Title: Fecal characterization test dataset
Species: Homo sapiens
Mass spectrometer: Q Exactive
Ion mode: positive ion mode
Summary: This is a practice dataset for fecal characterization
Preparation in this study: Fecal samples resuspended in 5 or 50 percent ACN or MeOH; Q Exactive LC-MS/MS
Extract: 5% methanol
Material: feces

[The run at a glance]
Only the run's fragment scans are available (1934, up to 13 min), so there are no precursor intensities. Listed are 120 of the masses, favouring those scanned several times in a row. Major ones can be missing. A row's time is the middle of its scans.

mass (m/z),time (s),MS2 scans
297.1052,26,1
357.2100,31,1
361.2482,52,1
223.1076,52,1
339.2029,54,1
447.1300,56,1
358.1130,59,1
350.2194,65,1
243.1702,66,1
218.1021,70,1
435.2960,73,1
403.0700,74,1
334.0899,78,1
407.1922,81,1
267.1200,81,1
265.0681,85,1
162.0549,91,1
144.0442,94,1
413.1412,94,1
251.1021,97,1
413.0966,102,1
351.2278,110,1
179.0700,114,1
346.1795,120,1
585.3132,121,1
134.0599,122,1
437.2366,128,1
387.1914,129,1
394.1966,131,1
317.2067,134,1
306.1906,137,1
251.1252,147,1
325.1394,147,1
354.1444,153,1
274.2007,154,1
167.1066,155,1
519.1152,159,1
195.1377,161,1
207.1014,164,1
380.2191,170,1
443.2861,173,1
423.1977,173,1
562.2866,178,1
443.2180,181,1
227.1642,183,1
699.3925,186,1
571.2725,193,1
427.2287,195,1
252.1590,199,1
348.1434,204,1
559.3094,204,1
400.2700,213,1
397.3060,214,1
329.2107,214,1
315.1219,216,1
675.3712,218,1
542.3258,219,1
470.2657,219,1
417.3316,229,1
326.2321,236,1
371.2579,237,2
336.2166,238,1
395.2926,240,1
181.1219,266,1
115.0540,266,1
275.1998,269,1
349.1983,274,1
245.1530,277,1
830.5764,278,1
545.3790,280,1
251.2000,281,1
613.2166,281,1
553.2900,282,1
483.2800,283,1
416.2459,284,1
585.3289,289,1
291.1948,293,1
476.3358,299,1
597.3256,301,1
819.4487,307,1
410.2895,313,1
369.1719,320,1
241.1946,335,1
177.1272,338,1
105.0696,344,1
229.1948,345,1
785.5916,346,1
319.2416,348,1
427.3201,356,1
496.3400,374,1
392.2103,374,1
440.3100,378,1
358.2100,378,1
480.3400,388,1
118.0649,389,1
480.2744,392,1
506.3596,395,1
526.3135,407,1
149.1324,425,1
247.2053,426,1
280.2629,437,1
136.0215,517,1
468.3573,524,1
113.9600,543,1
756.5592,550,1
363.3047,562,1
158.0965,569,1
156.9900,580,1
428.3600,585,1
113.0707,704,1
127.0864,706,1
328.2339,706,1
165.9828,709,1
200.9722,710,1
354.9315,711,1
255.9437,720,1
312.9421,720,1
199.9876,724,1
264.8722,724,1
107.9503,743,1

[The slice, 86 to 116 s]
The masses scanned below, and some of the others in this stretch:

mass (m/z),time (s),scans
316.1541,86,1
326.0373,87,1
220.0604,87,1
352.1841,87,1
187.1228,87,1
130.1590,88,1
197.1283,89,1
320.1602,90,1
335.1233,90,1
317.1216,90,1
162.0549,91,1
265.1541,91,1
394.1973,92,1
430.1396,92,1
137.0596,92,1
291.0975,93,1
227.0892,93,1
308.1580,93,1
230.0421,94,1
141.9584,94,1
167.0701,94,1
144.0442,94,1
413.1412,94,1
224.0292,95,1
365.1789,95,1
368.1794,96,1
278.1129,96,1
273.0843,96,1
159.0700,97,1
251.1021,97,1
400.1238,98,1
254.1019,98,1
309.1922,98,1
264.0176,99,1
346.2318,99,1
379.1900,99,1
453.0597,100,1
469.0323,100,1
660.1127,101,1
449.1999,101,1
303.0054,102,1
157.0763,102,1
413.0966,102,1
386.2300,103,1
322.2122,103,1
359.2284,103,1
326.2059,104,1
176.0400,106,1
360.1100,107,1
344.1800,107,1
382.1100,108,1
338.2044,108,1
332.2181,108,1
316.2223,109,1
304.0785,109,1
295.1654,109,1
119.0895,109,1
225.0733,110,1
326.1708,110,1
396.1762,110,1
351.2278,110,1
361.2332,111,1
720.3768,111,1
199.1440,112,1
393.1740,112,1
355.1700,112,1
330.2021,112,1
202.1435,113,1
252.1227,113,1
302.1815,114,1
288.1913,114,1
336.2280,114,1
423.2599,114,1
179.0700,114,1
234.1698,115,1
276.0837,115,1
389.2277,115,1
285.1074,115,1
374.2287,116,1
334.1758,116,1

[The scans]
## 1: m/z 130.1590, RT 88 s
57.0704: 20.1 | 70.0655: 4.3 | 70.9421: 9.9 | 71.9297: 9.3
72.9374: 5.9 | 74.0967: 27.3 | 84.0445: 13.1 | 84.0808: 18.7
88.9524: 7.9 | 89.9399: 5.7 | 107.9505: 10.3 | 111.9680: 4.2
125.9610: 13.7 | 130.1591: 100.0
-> Ion formula C8H20N+; adduct and structure open.

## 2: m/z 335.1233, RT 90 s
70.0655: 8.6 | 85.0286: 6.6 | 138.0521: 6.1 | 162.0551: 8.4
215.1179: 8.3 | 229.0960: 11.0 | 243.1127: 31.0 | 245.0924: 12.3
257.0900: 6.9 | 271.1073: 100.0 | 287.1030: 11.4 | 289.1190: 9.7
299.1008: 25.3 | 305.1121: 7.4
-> Ion formula C16H19N2O6+; adduct and structure open.
Peak assignments: m/z 70.0655 C4H8N+ | m/z 85.0286 C4H5O2+ | m/z 162.0551 C9H8NO2+ | m/z 215.1179 C13H15N2O+ | m/z 243.1127 C14H15N2O2+ loss of C2H4O4 | m/z 245.0924 C13H13N2O3+ loss of C3H6O3 | m/z 271.1073 C15H15N2O3+ loss of CH2O2 + H2O | m/z 287.1030 C15H15N2O4+ loss of CH4O2 | m/z 289.1190 C15H17N2O4+ loss of CH2O2 | m/z 305.1121 C15H17N2O5+ loss of CH2O

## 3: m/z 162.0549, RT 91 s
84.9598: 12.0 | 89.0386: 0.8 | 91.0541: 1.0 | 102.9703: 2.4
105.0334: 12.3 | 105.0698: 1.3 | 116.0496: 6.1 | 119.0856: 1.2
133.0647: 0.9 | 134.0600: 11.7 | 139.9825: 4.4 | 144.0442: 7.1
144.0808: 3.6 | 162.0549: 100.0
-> Likely formula C9H7NO2 ([M+H]+, ion C9H8NO2+).
Peak assignments: m/z 89.0386 C7H5+ loss of C2H3NO2 | m/z 91.0541 C7H7+ loss of C2HNO2 | m/z 105.0334 C7H5O+ loss of C2H3NO | m/z 116.0496 C8H6N+ loss of CH2O2 | m/z 134.0600 C8H8NO+ loss of CO | m/z 144.0442 C9H6NO+ loss of H2O | m/z 162.0549 C9H8NO2+ (precursor)

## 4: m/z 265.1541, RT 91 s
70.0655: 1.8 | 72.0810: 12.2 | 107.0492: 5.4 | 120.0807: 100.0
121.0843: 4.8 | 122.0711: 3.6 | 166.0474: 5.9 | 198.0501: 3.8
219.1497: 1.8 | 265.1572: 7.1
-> [M+H]+ of C14H20N2O3; probably Phenylalanylvaline, CC(C)C(NC(=O)C(N)Cc1ccccc1)C(=O)O or a near isomer. Likely class: Carboxylic acids and derivatives.
Peak assignments: m/z 72.0810 C4H10N+ | m/z 107.0492 C7H7O+ | m/z 120.0807 C8H10N+ | m/z 265.1572 C14H21N2O3+ (precursor)

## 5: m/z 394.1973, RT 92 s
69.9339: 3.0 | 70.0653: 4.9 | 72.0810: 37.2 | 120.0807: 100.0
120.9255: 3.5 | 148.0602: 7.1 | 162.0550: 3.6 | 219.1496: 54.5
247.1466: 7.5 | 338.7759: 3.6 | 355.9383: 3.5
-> Likely formula C19H27N3O6 ([M+H]+, ion C19H28N3O6+).
Peak assignments: m/z 70.0653 C4H8N+ | m/z 72.0810 C4H10N+ | m/z 120.0807 C8H10N+ | m/z 148.0602 C5H10NO4+ | m/z 219.1496 C13H19N2O+
Candidates for C19H27N3O6 [M+H]+, with the chance of each: 0.23 Phe-Val-Glu, CC(C)C(NC(=O)C(N)Cc1ccccc1)C(=O)NC(CCC(=O)O)C(=O)O | 0.05 Val-Phe-Glu, CC(C)C(N)C(=O)NC(Cc1ccccc1)C(=O)NC(CCC(=O)O)C(=O)O | 0.72 not listed

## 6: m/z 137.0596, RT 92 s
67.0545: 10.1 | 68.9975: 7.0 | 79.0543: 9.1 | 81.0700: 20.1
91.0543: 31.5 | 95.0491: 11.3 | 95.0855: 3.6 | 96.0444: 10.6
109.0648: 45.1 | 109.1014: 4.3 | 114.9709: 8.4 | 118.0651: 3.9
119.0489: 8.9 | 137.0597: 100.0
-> Ion formula C8H9O2+; adduct and structure open.
Peak assignments: m/z 67.0545 C5H7+ loss of C3H2O2 | m/z 68.9975 C3HO2+ loss of C5H8 | m/z 79.0543 C6H7+ loss of C2H2O2 | m/z 81.0700 C6H9+ loss of C2O2 | m/z 91.0543 C7H7+ loss of CH2O2 | m/z 95.0491 C6H7O+ loss of C2H2O | m/z 109.0648 C7H9O+ loss of CO | m/z 119.0489 C8H7O+ loss of H2O | m/z 137.0597 C8H9O2+ (precursor)
Candidates for C8H8O2 [M+H]+, with the chance of each: 0.05 4-ethylcyclohexa-3,5-diene-1,2-dione, CCC1=CC(=O)C(=O)C=C1 | 0.05 2,6-Dimethylbenzoquinone, CC1=CC(=O)C=C(C)C1=O | 0.05 2,5-Dimethyl-1,4-benzoquinone, CC1=CC(=O)C(C)=CC1=O | 0.85 not listed

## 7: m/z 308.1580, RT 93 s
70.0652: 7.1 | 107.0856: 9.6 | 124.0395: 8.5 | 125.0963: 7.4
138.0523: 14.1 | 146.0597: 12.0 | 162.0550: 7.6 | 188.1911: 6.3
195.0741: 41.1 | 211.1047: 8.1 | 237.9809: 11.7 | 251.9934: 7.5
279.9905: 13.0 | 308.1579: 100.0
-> Best ion formula, uncertain: C13H23N3NaO4+. The call may need more than this one scan.
Peak assignments: m/z 70.0652 C4H8N+ | m/z 107.0856 C8H11+ | m/z 124.0395 C6H6NO2+ | m/z 125.0963 C8H13O+ | m/z 138.0523 C5H9NNaO2+ | m/z 146.0597 C9H8NO+ | m/z 162.0550 C9H8NO2+ | m/z 195.0741 C7H12N2NaO3+ | m/z 211.1047 C8H16N2NaO3+ loss of C5H7NO | m/z 308.1579 C13H23N3NaO4+ (precursor)

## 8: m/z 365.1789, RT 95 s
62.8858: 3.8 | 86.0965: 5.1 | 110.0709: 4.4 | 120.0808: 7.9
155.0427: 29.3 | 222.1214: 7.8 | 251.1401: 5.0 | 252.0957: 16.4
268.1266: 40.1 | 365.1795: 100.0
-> Likely formula C15H26N4O5 ([M+Na]+, ion C15H26N4NaO5+).
Peak assignments: m/z 86.0965 C5H12N+ | m/z 110.0709 C5H8N3+ | m/z 120.0808 C8H10N+ | m/z 155.0427 C4H8N2NaO3+ | m/z 222.1214 C9H17N3NaO2+ | m/z 252.0957 C9H15N3NaO4+ | m/z 268.1266 C10H19N3NaO4+ loss of C5H7NO | m/z 365.1795 C15H26N4NaO5+ (precursor)

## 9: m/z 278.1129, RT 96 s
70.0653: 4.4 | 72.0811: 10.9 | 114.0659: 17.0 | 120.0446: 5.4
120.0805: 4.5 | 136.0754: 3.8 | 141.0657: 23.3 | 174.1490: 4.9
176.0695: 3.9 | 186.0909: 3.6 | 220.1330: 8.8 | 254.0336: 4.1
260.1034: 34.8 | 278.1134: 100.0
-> Best ion formula, uncertain: C13H16N3O4+.
Peak assignments: m/z 70.0653 C4H8N+ | m/z 72.0811 C4H10N+ | m/z 114.0659 C4H8N3O+ | m/z 120.0446 C7H6NO+ | m/z 120.0805 C8H10N+ | m/z 136.0754 C8H10NO+ | m/z 141.0657 C6H9N2O2+ | m/z 186.0909 C12H12NO+ loss of CH4N2O3 | m/z 260.1034 C13H14N3O3+ loss of H2O | m/z 278.1134 C13H16N3O4+ (precursor)

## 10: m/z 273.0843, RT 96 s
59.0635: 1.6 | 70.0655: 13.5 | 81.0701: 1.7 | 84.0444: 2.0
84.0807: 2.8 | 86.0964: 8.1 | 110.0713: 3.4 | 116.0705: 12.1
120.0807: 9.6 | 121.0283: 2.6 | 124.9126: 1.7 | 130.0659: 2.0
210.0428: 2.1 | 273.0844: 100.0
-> Ion formula C12H14N2NaO4+; adduct and structure open. This ion alone may not settle the call.
Peak assignments: m/z 70.0655 C4H8N+ | m/z 81.0701 C6H9+ | m/z 84.0444 C4H6NO+ | m/z 84.0807 C5H10N+ | m/z 116.0705 C5H10NO2+ | m/z 120.0807 C8H10N+ | m/z 121.0283 C7H5O2+ | m/z 130.0659 C9H8N+ | m/z 273.0844 C12H14N2NaO4+ (precursor)

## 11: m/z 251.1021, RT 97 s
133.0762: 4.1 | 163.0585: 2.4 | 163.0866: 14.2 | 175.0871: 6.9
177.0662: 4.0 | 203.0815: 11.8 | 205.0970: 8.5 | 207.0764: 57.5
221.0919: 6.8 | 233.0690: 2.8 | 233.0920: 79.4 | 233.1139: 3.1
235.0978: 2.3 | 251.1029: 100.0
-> Ion formula C12H15N2O4+; adduct and structure open.
Peak assignments: m/z 133.0762 C8H9N2+ | m/z 163.0866 C9H11N2O+ loss of C3H4O3 | m/z 175.0871 C10H11N2O+ loss of C2H4O3 | m/z 177.0662 C9H9N2O2+ loss of C3H6O2 | m/z 203.0815 C11H11N2O2+ loss of CH4O2 | m/z 205.0970 C11H13N2O2+ loss of CH2O2 | m/z 207.0764 C10H11N2O3+ loss of C2H4O | m/z 221.0919 C11H13N2O3+ loss of CH2O | m/z 233.0920 C12H13N2O3+ loss of H2O | m/z 251.1029 C12H15N2O4+ (precursor)

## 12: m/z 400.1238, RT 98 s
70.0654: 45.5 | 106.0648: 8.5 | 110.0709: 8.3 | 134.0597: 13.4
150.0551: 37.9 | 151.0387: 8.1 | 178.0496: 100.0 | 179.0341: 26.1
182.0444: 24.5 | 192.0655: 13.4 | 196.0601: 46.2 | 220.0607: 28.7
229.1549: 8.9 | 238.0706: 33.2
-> Ion formula C17H22NO10+; adduct and structure open.
Peak assignments: m/z 70.0654 C4H8N+ | m/z 106.0648 C7H8N+ | m/z 134.0597 C8H8NO+ | m/z 150.0551 C8H8NO2+ | m/z 151.0387 C8H7O3+ | m/z 178.0496 C9H8NO3+ | m/z 179.0341 C9H7O4+ | m/z 182.0444 C8H8NO4+ | m/z 192.0655 C10H10NO3+ | m/z 196.0601 C9H10NO4+ | m/z 220.0607 C11H10NO4+ | m/z 238.0706 C11H12NO5+
Candidates, with the chance of each: 0.26 CC(=O)OCC(OC(C)=O)C(OC(C)=O)C1OC(C(=O)O)=CC2OC(C)=NC21 as [M+H]+ | 0.13 CC(=O)NC1C(O)C=C(C(=O)O)OC1C(OC(C)=O)C(COC(C)=O)OC(C)=O as [M+H-H2O]+ | 0.61 not listed

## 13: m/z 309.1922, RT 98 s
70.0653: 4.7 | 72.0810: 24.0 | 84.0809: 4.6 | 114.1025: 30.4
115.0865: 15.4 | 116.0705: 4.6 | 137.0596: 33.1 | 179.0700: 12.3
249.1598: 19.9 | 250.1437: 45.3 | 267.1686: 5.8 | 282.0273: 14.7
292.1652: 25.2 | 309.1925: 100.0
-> Likely formula C15H24N4O3 ([M+H]+, ion C15H25N4O3+).
Peak assignments: m/z 70.0653 C4H8N+ | m/z 72.0810 C4H10N+ | m/z 84.0809 C5H10N+ | m/z 114.1025 C5H12N3+ | m/z 115.0865 C5H11N2O+ | m/z 116.0705 C5H10NO2+ | m/z 137.0596 C8H9O2+ | m/z 179.0700 C10H11O3+ | m/z 249.1598 C14H21N2O2+ loss of CH4N2O | m/z 250.1437 C14H20NO3+ loss of CH5N3 | m/z 292.1652 C15H22N3O3+ loss of NH3 | m/z 309.1925 C15H25N4O3+ (precursor)
Candidates for C15H24N4O3 [M+H]+, with the chance of each: 0.13 COc1cc(CCC(=O)NCCCCNC(=N)N)ccc1O (in silico) | 0.07 COc1ccc(CCC(=O)NCCCCNC(=N)N)cc1O (in silico) | 0.80 not listed

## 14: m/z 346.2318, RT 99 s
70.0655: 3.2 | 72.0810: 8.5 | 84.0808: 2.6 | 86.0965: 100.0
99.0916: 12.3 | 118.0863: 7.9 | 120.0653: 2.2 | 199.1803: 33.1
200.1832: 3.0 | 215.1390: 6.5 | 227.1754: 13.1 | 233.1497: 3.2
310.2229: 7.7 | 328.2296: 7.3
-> Likely formula C16H31N3O5 ([M+H]+, ion C16H32N3O5+). Likely class: Polypeptides.
Peak assignments: m/z 72.0810 C4H10N+ | m/z 86.0965 C5H12N+ | m/z 99.0916 C5H11N2+ | m/z 118.0863 C5H12NO2+ | m/z 199.1803 C11H23N2O+ | m/z 215.1390 C10H19N2O3+ | m/z 227.1754 C12H23N2O2+

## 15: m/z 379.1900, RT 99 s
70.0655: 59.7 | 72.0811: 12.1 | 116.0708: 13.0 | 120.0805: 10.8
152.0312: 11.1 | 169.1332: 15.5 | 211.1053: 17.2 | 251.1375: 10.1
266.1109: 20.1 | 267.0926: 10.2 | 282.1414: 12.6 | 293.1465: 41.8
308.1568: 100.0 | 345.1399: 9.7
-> Small ions: 169.1332 C9H17N2O+, 120.0805 C8H10N+, 116.0708 C5H10NO2+, 72.0811 C4H10N+, 70.0655 C4H8N+. Possible markers: 70.0655 (proline immonium). No formula scored well. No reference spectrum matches.

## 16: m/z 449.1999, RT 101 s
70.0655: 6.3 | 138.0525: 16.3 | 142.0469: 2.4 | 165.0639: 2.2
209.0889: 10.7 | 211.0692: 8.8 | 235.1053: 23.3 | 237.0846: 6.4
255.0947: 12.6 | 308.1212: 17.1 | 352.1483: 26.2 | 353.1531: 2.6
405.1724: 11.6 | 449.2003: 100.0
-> Likely formula C19H30N4O7 ([M+Na]+, ion C19H30N4NaO7+). Likely class: Polypeptides.
Peak assignments: m/z 70.0655 C4H8N+ | m/z 138.0525 C5H9NNaO2+ | m/z 142.0469 C4H9NNaO3+ | m/z 165.0639 C6H10N2NaO2+ | m/z 211.0692 C7H12N2NaO4+ | m/z 235.1053 C10H16N2NaO3+ | m/z 237.0846 C9H14N2NaO4+ | m/z 255.0947 C9H16N2NaO5+ | m/z 308.1212 C12H19N3NaO5+ | m/z 352.1483 C14H23N3NaO6+ loss of C5H7NO | m/z 449.2003 C19H30N4NaO7+ (precursor)

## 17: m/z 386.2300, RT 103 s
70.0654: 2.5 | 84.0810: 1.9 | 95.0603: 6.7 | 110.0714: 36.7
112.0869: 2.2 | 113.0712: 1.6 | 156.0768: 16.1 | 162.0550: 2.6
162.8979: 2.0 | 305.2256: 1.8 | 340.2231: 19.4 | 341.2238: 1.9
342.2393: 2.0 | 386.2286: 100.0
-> Best ion formula, uncertain: C18H32N3O6+. Likely class: Carboxylic acids and derivatives.
Peak assignments: m/z 70.0654 C4H8N+ | m/z 84.0810 C5H10N+ | m/z 95.0603 C5H7N2+ | m/z 110.0714 C5H8N3+ | m/z 112.0869 C5H10N3+ | m/z 113.0712 C5H9N2O+ | m/z 156.0768 C6H10N3O2+ | m/z 162.0550 C9H8NO2+ | m/z 340.2231 C17H30N3O4+ loss of CH2O2 | m/z 342.2393 C17H32N3O4+ loss of CO2 | m/z 386.2286 C18H32N3O6+ (precursor)

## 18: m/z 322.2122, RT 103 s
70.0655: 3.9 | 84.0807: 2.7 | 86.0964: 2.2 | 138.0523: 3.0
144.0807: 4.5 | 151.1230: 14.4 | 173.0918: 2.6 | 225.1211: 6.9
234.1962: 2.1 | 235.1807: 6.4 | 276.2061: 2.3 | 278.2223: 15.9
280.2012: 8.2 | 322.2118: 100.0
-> Best ion formula, uncertain: C17H28N3O3+.
Peak assignments: m/z 70.0655 C4H8N+ | m/z 84.0807 C5H10N+ | m/z 86.0964 C5H12N+ | m/z 144.0807 C10H10N+ | m/z 151.1230 C9H15N2+ | m/z 173.0918 C7H13N2O3+ | m/z 234.1962 C14H24N3+ loss of C3H4O3 | m/z 235.1807 C14H23N2O+ loss of C3H5NO2 | m/z 276.2061 C16H26N3O+ loss of CH2O2 | m/z 278.2223 C16H28N3O+ loss of CO2 | m/z 280.2012 C15H26N3O2+ loss of C2H2O | m/z 322.2118 C17H28N3O3+ (precursor)
Candidates for C17H27N3O3 [M+H]+, with the chance of each: 0.16 CC(=O)NC(CCCCNCCCCc1cccnc1)C(=O)O (in silico) | 0.84 not listed

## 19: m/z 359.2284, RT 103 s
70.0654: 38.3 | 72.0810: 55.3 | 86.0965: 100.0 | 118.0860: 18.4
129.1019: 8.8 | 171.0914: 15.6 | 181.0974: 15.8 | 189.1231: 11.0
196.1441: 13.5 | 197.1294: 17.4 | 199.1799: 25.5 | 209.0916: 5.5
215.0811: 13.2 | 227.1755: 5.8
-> Likely formula C16H30N4O5 ([M+H]+, ion C16H31N4O5+). Likely class: Polypeptides.
Peak assignments: m/z 70.0654 C4H8N+ | m/z 72.0810 C4H10N+ | m/z 86.0965 C5H12N+ | m/z 118.0860 C5H12NO2+ | m/z 129.1019 C6H13N2O+ | m/z 171.0914 C11H11N2+ | m/z 181.0974 C9H13N2O2+ | m/z 189.1231 C8H17N2O3+ | m/z 196.1441 C10H18N3O+ | m/z 199.1799 C11H23N2O+ | m/z 227.1755 C12H23N2O2+
Candidates for C16H30N4O5 [M+H]+, with the chance of each: 0.15 CCC(C)C(N)C(=O)NCC(=O)NC(C(=O)NC(C)C(=O)O)C(C)C (in silico) | 0.03 CC(C)CC(N)C(=O)NCC(=O)NC(C(=O)NC(C)C(=O)O)C(C)C (in silico) | 0.82 not listed

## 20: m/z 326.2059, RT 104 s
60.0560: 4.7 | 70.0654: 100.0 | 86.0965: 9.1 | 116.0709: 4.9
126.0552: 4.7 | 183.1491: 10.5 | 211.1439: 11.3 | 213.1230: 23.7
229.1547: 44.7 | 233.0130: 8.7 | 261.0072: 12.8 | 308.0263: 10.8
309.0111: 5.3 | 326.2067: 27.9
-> Likely formula C16H27N3O4 ([M+H]+, ion C16H28N3O4+).
Peak assignments: m/z 70.0654 C4H8N+ | m/z 86.0965 C5H12N+ | m/z 116.0709 C5H10NO2+ | m/z 126.0552 C6H8NO2+ | m/z 183.1491 C10H19N2O+ | m/z 211.1439 C11H19N2O2+ | m/z 213.1230 C10H17N2O3+ | m/z 229.1547 C11H21N2O3+ loss of C5H7NO | m/z 326.2067 C16H28N3O4+ (precursor)
Candidates for C16H27N3O4 [M+H]+, with the chance of each: 0.15 Pro-Ile-Pro, CCC(C)C(NC(=O)C1CCCN1)C(=O)N1CCCC1C(=O)O | 0.08 Ile-Pro-Pro, CCC(C)C(N)C(=O)N1CCCC1C(=O)N1CCCC1C(=O)O | 0.07 Pro-Leu-Pro, CC(C)CC(NC(=O)C1CCCN1)C(=O)N1CCCC1C(=O)O | 0.70 not listed

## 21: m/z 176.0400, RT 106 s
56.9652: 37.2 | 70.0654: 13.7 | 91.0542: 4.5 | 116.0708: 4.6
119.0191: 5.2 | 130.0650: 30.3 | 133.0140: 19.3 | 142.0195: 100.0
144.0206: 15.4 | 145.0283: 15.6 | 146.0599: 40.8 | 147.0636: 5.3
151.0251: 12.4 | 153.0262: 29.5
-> Small ions: 130.0650 C9H8N+. Possible markers: 130.0650 (indole methylene). No formula scored well. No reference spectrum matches.

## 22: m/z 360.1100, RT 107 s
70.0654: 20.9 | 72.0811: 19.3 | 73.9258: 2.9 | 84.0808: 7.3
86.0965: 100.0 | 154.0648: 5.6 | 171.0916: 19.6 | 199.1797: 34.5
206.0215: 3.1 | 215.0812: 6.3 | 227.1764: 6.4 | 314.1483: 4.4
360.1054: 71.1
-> Small ions: 171.0916 C11H11N2+, 86.0965 C5H12N+, 84.0808 C5H10N+, 72.0811 C4H10N+, 70.0654 C4H8N+. Possible markers: 86.0965 (leucine or isoleucine immonium), 70.0654 (proline immonium). No formula scored well. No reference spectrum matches.

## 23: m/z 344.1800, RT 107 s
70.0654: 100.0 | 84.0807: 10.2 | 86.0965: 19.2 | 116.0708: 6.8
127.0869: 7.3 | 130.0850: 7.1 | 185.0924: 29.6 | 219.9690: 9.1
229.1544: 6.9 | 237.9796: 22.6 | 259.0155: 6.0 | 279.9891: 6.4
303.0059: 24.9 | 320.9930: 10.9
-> Small ions: 127.0869 C6H11N2O+, 116.0708 C5H10NO2+, 86.0965 C5H12N+, 84.0807 C5H10N+, 70.0654 C4H8N+. Possible markers: 86.0965 (leucine or isoleucine immonium), 70.0654 (proline immonium). No formula scored well. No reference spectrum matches.

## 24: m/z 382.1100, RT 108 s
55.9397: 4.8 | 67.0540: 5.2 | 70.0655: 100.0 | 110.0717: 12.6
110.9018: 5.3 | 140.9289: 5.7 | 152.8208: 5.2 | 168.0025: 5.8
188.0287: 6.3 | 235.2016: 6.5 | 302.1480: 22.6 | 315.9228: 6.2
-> Small ions: 70.0655 C4H8N+, 67.0540 C5H7+. Possible markers: 70.0655 (proline immonium). Formula candidates: C13H24N3O6S2+ 0.16. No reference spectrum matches.

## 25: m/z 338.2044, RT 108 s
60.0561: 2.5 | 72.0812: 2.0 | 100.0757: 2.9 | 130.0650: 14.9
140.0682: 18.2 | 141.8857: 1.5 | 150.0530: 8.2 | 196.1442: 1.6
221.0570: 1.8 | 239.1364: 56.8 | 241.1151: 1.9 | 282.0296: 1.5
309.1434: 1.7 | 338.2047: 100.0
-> Likely formula C15H29N3O4 ([M+Na]+, ion C15H29N3NaO4+).
Peak assignments: m/z 100.0757 C5H10NO+ | m/z 130.0650 C9H8N+ | m/z 140.0682 C5H11NNaO2+ | m/z 150.0530 C6H9NNaO2+ | m/z 239.1364 C10H20N2NaO3+ loss of C5H9NO | m/z 338.2047 C15H29N3NaO4+ (precursor)
Candidates for C15H29N3O4 [M+Na]+, with the chance of each: 0.41 CC(C)C(N)C(=O)NC(C(=O)NC(C(=O)O)C(C)C)C(C)C | 0.59 not listed

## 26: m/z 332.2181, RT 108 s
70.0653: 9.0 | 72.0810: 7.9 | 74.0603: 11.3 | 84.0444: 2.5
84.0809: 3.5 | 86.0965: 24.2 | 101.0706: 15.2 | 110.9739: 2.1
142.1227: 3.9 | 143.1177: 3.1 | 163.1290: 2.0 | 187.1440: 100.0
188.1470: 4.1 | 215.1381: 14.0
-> Likely formula C15H29N3O5 ([M+H]+, ion C15H30N3O5+). Likely class: Carboxylic acids and derivatives.
Peak assignments: m/z 70.0653 C4H8N+ | m/z 72.0810 C4H10N+ | m/z 74.0603 C3H8NO+ | m/z 86.0965 C5H12N+ | m/z 101.0706 C4H9N2O+ | m/z 187.1440 C9H19N2O2+ | m/z 215.1381 C10H19N2O3+
Candidates for C15H29N3O5 [M+H]+, with the chance of each: 0.16 Thr-Leu-Val, CC(C)CC(NC(=O)C(N)C(C)O)C(=O)NC(C(=O)O)C(C)C | 0.11 Thr-Ile-Val, CCC(C)C(NC(=O)C(N)C(C)O)C(=O)NC(C(=O)O)C(C)C | 0.73 not listed

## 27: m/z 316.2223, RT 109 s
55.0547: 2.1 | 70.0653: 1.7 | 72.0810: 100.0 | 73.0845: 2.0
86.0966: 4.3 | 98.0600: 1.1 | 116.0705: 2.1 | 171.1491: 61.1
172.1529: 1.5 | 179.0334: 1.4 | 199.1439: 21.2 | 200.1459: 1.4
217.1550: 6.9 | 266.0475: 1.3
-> Elutes with scan 25, and together they fit one molecule, C15H29N3O4, as [M+Na]+ there and [M+H]+ here. [M+H]+ of C15H29N3O4; probably CC(C)C(N)C(=O)NC(C(=O)NC(C(=O)O)C(C)C)C(C)C or a near isomer. Likely class: Polypeptides.
Peak assignments: m/z 72.0810 C4H10N+ | m/z 86.0966 C5H12N+ | m/z 171.1491 C9H19N2O+ | m/z 199.1439 C10H19N2O2+ | m/z 217.1550 C10H21N2O3+ loss of C5H9NO

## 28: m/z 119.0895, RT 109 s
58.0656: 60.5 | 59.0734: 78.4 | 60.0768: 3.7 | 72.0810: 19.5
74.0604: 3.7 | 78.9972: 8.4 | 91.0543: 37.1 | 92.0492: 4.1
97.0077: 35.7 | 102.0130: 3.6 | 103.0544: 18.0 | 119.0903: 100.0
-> No formula scored well. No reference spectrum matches.

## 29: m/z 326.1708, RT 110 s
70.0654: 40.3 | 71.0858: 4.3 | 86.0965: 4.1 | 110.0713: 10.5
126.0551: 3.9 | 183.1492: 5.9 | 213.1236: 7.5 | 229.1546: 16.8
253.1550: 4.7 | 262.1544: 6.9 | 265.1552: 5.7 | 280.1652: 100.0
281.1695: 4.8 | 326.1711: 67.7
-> Likely formula C15H23N3O5 ([M+H]+, ion C15H24N3O5+).
Peak assignments: m/z 70.0654 C4H8N+ | m/z 71.0858 C5H11+ | m/z 86.0965 C5H12N+ | m/z 110.0713 C5H8N3+ | m/z 183.1492 C10H19N2O+ | m/z 213.1236 C10H17N2O3+ | m/z 229.1546 C11H21N2O3+ loss of C4H3NO2 | m/z 253.1550 C13H21N2O3+ loss of C2H3NO2 | m/z 262.1544 C14H20N3O2+ loss of CH2O2 + H2O | m/z 265.1552 C14H21N2O3+ loss of CH3NO2 | m/z 280.1652 C14H22N3O3+ loss of CH2O2 | m/z 326.1711 C15H24N3O5+ (precursor)

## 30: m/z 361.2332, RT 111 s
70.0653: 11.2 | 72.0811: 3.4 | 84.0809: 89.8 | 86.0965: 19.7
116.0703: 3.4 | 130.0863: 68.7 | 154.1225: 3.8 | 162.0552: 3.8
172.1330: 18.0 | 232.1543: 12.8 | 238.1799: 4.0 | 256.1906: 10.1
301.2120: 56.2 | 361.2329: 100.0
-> Likely formula C17H32N2O6 ([M+H]+, ion C17H33N2O6+). Likely class: Carboxylic acids and derivatives.
Peak assignments: m/z 70.0653 C4H8N+ | m/z 84.0809 C5H10N+ | m/z 86.0965 C5H12N+ | m/z 130.0863 C6H12NO2+ | m/z 154.1225 C9H16NO+ | m/z 162.0552 C9H8NO2+ | m/z 172.1330 C9H18NO2+ | m/z 232.1543 C11H22NO4+ | m/z 238.1799 C14H24NO2+ | m/z 256.1906 C14H26NO3+ | m/z 301.2120 C15H29N2O4+ loss of C2H4O2 | m/z 361.2329 C17H33N2O6+ (precursor)

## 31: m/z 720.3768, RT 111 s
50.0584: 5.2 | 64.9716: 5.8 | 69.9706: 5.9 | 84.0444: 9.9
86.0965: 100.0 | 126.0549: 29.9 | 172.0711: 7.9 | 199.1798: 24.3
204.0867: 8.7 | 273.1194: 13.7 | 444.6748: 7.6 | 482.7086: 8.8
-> Likely formula C30H53N7O13 ([M+H]+, ion C30H54N7O13+). Likely class: Polypeptides.
Peak assignments: m/z 84.0444 C4H6NO+ | m/z 86.0965 C5H12N+ | m/z 126.0549 C6H8NO2+ | m/z 172.0711 C6H10N3O3+ | m/z 199.1798 C11H23N2O+ | m/z 204.0867 C8H14NO5+ | m/z 273.1194 C10H17N4O5+

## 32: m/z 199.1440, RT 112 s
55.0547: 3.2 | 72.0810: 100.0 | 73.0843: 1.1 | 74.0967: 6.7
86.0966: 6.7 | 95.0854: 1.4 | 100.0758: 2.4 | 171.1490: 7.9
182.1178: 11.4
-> Ion formula C10H19N2O2+; adduct and structure open.
Peak assignments: m/z 72.0810 C4H10N+ | m/z 74.0967 C4H12N+ | m/z 86.0966 C5H12N+ | m/z 171.1490 C9H19N2O+ loss of CO | m/z 182.1178 C10H16NO2+ loss of NH3

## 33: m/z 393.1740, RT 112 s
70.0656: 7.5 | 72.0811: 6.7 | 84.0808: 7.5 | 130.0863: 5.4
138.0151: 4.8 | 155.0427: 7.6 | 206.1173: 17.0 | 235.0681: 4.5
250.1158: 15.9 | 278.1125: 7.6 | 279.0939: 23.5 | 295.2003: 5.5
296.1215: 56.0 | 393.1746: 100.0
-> Likely formula C16H26N4O6 ([M+Na]+, ion C16H26N4NaO6+).
Peak assignments: m/z 70.0656 C4H8N+ | m/z 72.0811 C4H10N+ | m/z 84.0808 C5H10N+ | m/z 130.0863 C6H12NO2+ | m/z 155.0427 C4H8N2NaO3+ | m/z 206.1173 C12H16NO2+ | m/z 250.1158 C10H17N3NaO3+ | m/z 296.1215 C11H19N3NaO5+ loss of C5H7NO | m/z 393.1746 C16H26N4NaO6+ (precursor)

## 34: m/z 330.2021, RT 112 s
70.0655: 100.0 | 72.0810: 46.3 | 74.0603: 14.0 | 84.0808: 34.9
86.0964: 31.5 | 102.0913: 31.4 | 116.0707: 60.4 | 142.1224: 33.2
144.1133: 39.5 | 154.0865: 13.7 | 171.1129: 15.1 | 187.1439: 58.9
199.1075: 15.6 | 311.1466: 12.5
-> Likely formula C15H27N3O5 ([M+H]+, ion C15H28N3O5+). Likely class: Carboxylic acids and derivatives.
Peak assignments: m/z 70.0655 C4H8N+ | m/z 72.0810 C4H10N+ | m/z 74.0603 C3H8NO+ | m/z 84.0808 C5H10N+ | m/z 86.0964 C5H12N+ | m/z 102.0913 C5H12NO+ | m/z 116.0707 C5H10NO2+ | m/z 142.1224 C8H16NO+ | m/z 144.1133 C6H14N3O+ | m/z 154.0865 C8H12NO2+ | m/z 171.1129 C8H15N2O2+ | m/z 187.1439 C9H19N2O2+ | m/z 199.1075 C9H15N2O3+

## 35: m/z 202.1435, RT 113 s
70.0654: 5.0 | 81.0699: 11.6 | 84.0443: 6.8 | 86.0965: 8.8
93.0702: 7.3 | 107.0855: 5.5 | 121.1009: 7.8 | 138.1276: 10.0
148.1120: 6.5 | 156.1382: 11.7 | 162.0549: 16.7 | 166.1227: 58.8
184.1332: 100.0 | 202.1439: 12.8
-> Likely formula C10H19NO3 ([M+H]+, ion C10H20NO3+).
Peak assignments: m/z 70.0654 C4H8N+ | m/z 81.0699 C6H9+ | m/z 84.0443 C4H6NO+ | m/z 86.0965 C5H12N+ | m/z 93.0702 C7H9+ | m/z 107.0855 C8H11+ | m/z 121.1009 C9H13+ | m/z 138.1276 C9H16N+ loss of CH2O2 + H2O | m/z 148.1120 C10H14N+ loss of 3 H2O | m/z 156.1382 C9H18NO+ loss of CH2O2 | m/z 166.1227 C10H16NO+ loss of 2 H2O | m/z 184.1332 C10H18NO2+ loss of H2O | m/z 202.1439 C10H20NO3+ (precursor)
Candidates for C10H19NO3 [M+H]+, with the chance of each: 0.10 10-amino-9-oxodecanoic acid, NCC(=O)CCCCCCCC(=O)O | 0.90 not listed

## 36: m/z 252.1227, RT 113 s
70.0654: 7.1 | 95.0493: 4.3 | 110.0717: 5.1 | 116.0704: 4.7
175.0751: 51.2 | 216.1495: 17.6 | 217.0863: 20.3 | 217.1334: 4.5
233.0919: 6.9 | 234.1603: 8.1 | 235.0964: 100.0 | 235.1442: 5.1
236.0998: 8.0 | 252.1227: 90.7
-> Ion formula C13H18NO4+; adduct and structure open.
Peak assignments: m/z 70.0654 C4H8N+ | m/z 95.0493 C6H7O+ | m/z 116.0704 C5H10NO2+ | m/z 175.0751 C11H11O2+ loss of C2H7NO2 | m/z 217.0863 C13H13O3+ loss of H2O + NH3 | m/z 235.0964 C13H15O4+ loss of NH3 | m/z 252.1227 C13H18NO4+ (precursor)

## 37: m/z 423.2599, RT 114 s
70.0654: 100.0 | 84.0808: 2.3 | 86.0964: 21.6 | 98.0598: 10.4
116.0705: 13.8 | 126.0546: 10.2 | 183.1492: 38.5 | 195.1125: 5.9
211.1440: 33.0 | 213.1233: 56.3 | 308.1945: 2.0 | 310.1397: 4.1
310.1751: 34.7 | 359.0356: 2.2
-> Likely formula C21H34N4O5 ([M+H]+, ion C21H35N4O5+). Likely class: Polypeptides.
Peak assignments: m/z 70.0654 C4H8N+ | m/z 86.0964 C5H12N+ | m/z 98.0598 C5H8NO+ | m/z 116.0705 C5H10NO2+ | m/z 126.0546 C6H8NO2+ | m/z 183.1492 C10H19N2O+ | m/z 195.1125 C10H15N2O2+ | m/z 211.1440 C11H19N2O2+ | m/z 213.1233 C10H17N2O3+ | m/z 310.1397 C14H20N3O5+ | m/z 310.1751 C15H24N3O4+
Candidates for C21H34N4O5 [M+H]+, with the chance of each: 0.12 CC(C)CC(N)C(=O)N1CCCC1C(=O)N1CCCC1C(=O)N1CCCC1C(=O)O (in silico) | 0.09 CCC(C)C(N)C(=O)N1CCCC1C(=O)N1CCCC1C(=O)N1CCCC1C(=O)O (in silico) | 0.79 not listed

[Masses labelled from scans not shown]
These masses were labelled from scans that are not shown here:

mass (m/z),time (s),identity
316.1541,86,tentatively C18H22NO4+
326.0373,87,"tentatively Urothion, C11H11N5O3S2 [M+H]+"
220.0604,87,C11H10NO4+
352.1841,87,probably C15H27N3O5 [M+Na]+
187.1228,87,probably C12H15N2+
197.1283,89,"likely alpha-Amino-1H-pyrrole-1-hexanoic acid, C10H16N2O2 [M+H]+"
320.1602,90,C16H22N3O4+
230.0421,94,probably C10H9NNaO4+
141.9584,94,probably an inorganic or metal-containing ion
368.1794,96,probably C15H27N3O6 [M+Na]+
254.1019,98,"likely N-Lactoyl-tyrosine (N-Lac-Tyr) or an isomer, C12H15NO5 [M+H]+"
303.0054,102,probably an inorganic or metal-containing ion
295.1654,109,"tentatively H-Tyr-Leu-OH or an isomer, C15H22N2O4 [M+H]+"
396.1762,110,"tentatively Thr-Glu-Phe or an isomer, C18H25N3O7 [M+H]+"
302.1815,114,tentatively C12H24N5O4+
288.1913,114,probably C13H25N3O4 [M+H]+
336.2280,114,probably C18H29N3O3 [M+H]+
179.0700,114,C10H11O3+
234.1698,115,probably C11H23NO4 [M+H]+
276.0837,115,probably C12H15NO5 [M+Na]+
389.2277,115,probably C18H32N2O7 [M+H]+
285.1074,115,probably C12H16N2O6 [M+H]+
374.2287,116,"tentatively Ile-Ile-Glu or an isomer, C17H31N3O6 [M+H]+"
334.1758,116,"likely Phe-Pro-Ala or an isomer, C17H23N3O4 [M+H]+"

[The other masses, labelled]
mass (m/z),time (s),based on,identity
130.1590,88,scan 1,probably C8H20N+
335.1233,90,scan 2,C16H19N2O6+
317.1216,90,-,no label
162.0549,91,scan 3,probably C9H7NO2 [M+H]+
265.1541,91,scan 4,"likely Phenylalanylvaline or an isomer, C14H20N2O3 [M+H]+"
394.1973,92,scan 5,probably C19H27N3O6 [M+H]+
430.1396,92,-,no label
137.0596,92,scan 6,C8H9O2+
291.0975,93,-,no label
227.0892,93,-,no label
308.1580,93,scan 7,tentatively C13H23N3NaO4+
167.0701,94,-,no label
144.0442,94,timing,probably [M+H-H2O]+ of the molecule that gives 162.0549 (C9H7NO2)
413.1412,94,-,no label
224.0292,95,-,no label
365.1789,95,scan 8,probably C15H26N4O5 [M+Na]+
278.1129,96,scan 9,tentatively C13H16N3O4+
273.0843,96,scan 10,probably C12H14N2NaO4+
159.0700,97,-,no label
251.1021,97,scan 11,C12H15N2O4+
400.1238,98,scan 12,C17H22NO10+
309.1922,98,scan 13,probably C15H24N4O3 [M+H]+
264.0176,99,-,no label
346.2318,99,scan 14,probably C16H31N3O5 [M+H]+
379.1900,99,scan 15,no label
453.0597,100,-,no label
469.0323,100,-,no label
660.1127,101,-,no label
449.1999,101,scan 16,probably C19H30N4O7 [M+Na]+
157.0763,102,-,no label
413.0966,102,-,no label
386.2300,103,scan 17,tentatively C18H32N3O6+
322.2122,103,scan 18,tentatively C17H28N3O3+
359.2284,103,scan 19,probably C16H30N4O5 [M+H]+
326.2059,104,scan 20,probably C16H27N3O4 [M+H]+
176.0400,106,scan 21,no label
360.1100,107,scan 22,no label
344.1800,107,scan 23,no label
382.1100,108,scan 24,no label
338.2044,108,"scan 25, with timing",probably [M+Na]+ of the molecule that gives 316.2223 (likely CC(C)C(N)C(=O)NC(C(=O)NC(C(=O)O)C(C)C)C(C)C or an isomer)
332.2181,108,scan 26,probably C15H29N3O5 [M+H]+
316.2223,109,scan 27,"likely CC(C)C(N)C(=O)NC(C(=O)NC(C(=O)O)C(C)C)C(C)C or an isomer, C15H29N3O4 [M+H]+"
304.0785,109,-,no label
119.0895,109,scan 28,no label
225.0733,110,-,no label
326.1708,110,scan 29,probably C15H23N3O5 [M+H]+
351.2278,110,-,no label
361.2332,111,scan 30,probably C17H32N2O6 [M+H]+
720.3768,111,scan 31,probably C30H53N7O13 [M+H]+
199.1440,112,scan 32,C10H19N2O2+
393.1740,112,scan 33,probably C16H26N4O6 [M+Na]+
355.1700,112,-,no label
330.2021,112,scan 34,probably C15H27N3O5 [M+H]+
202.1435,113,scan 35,probably C10H19NO3 [M+H]+
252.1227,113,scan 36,C13H18NO4+
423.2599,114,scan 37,probably C21H34N4O5 [M+H]+

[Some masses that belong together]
- At 91 s, 2 masses probably come from one molecule, C9H7NO2: 162.0549 [M+H]+ and 144.0442 [M+H-H2O]+.
- At 109 s, 2 masses probably come from one molecule, likely CC(C)C(N)C(=O)NC(C(=O)NC(C(=O)O)C(C)C)C(C)C or an isomer (C15H29N3O4): 316.2223 [M+H]+ and 338.2044 [M+Na]+.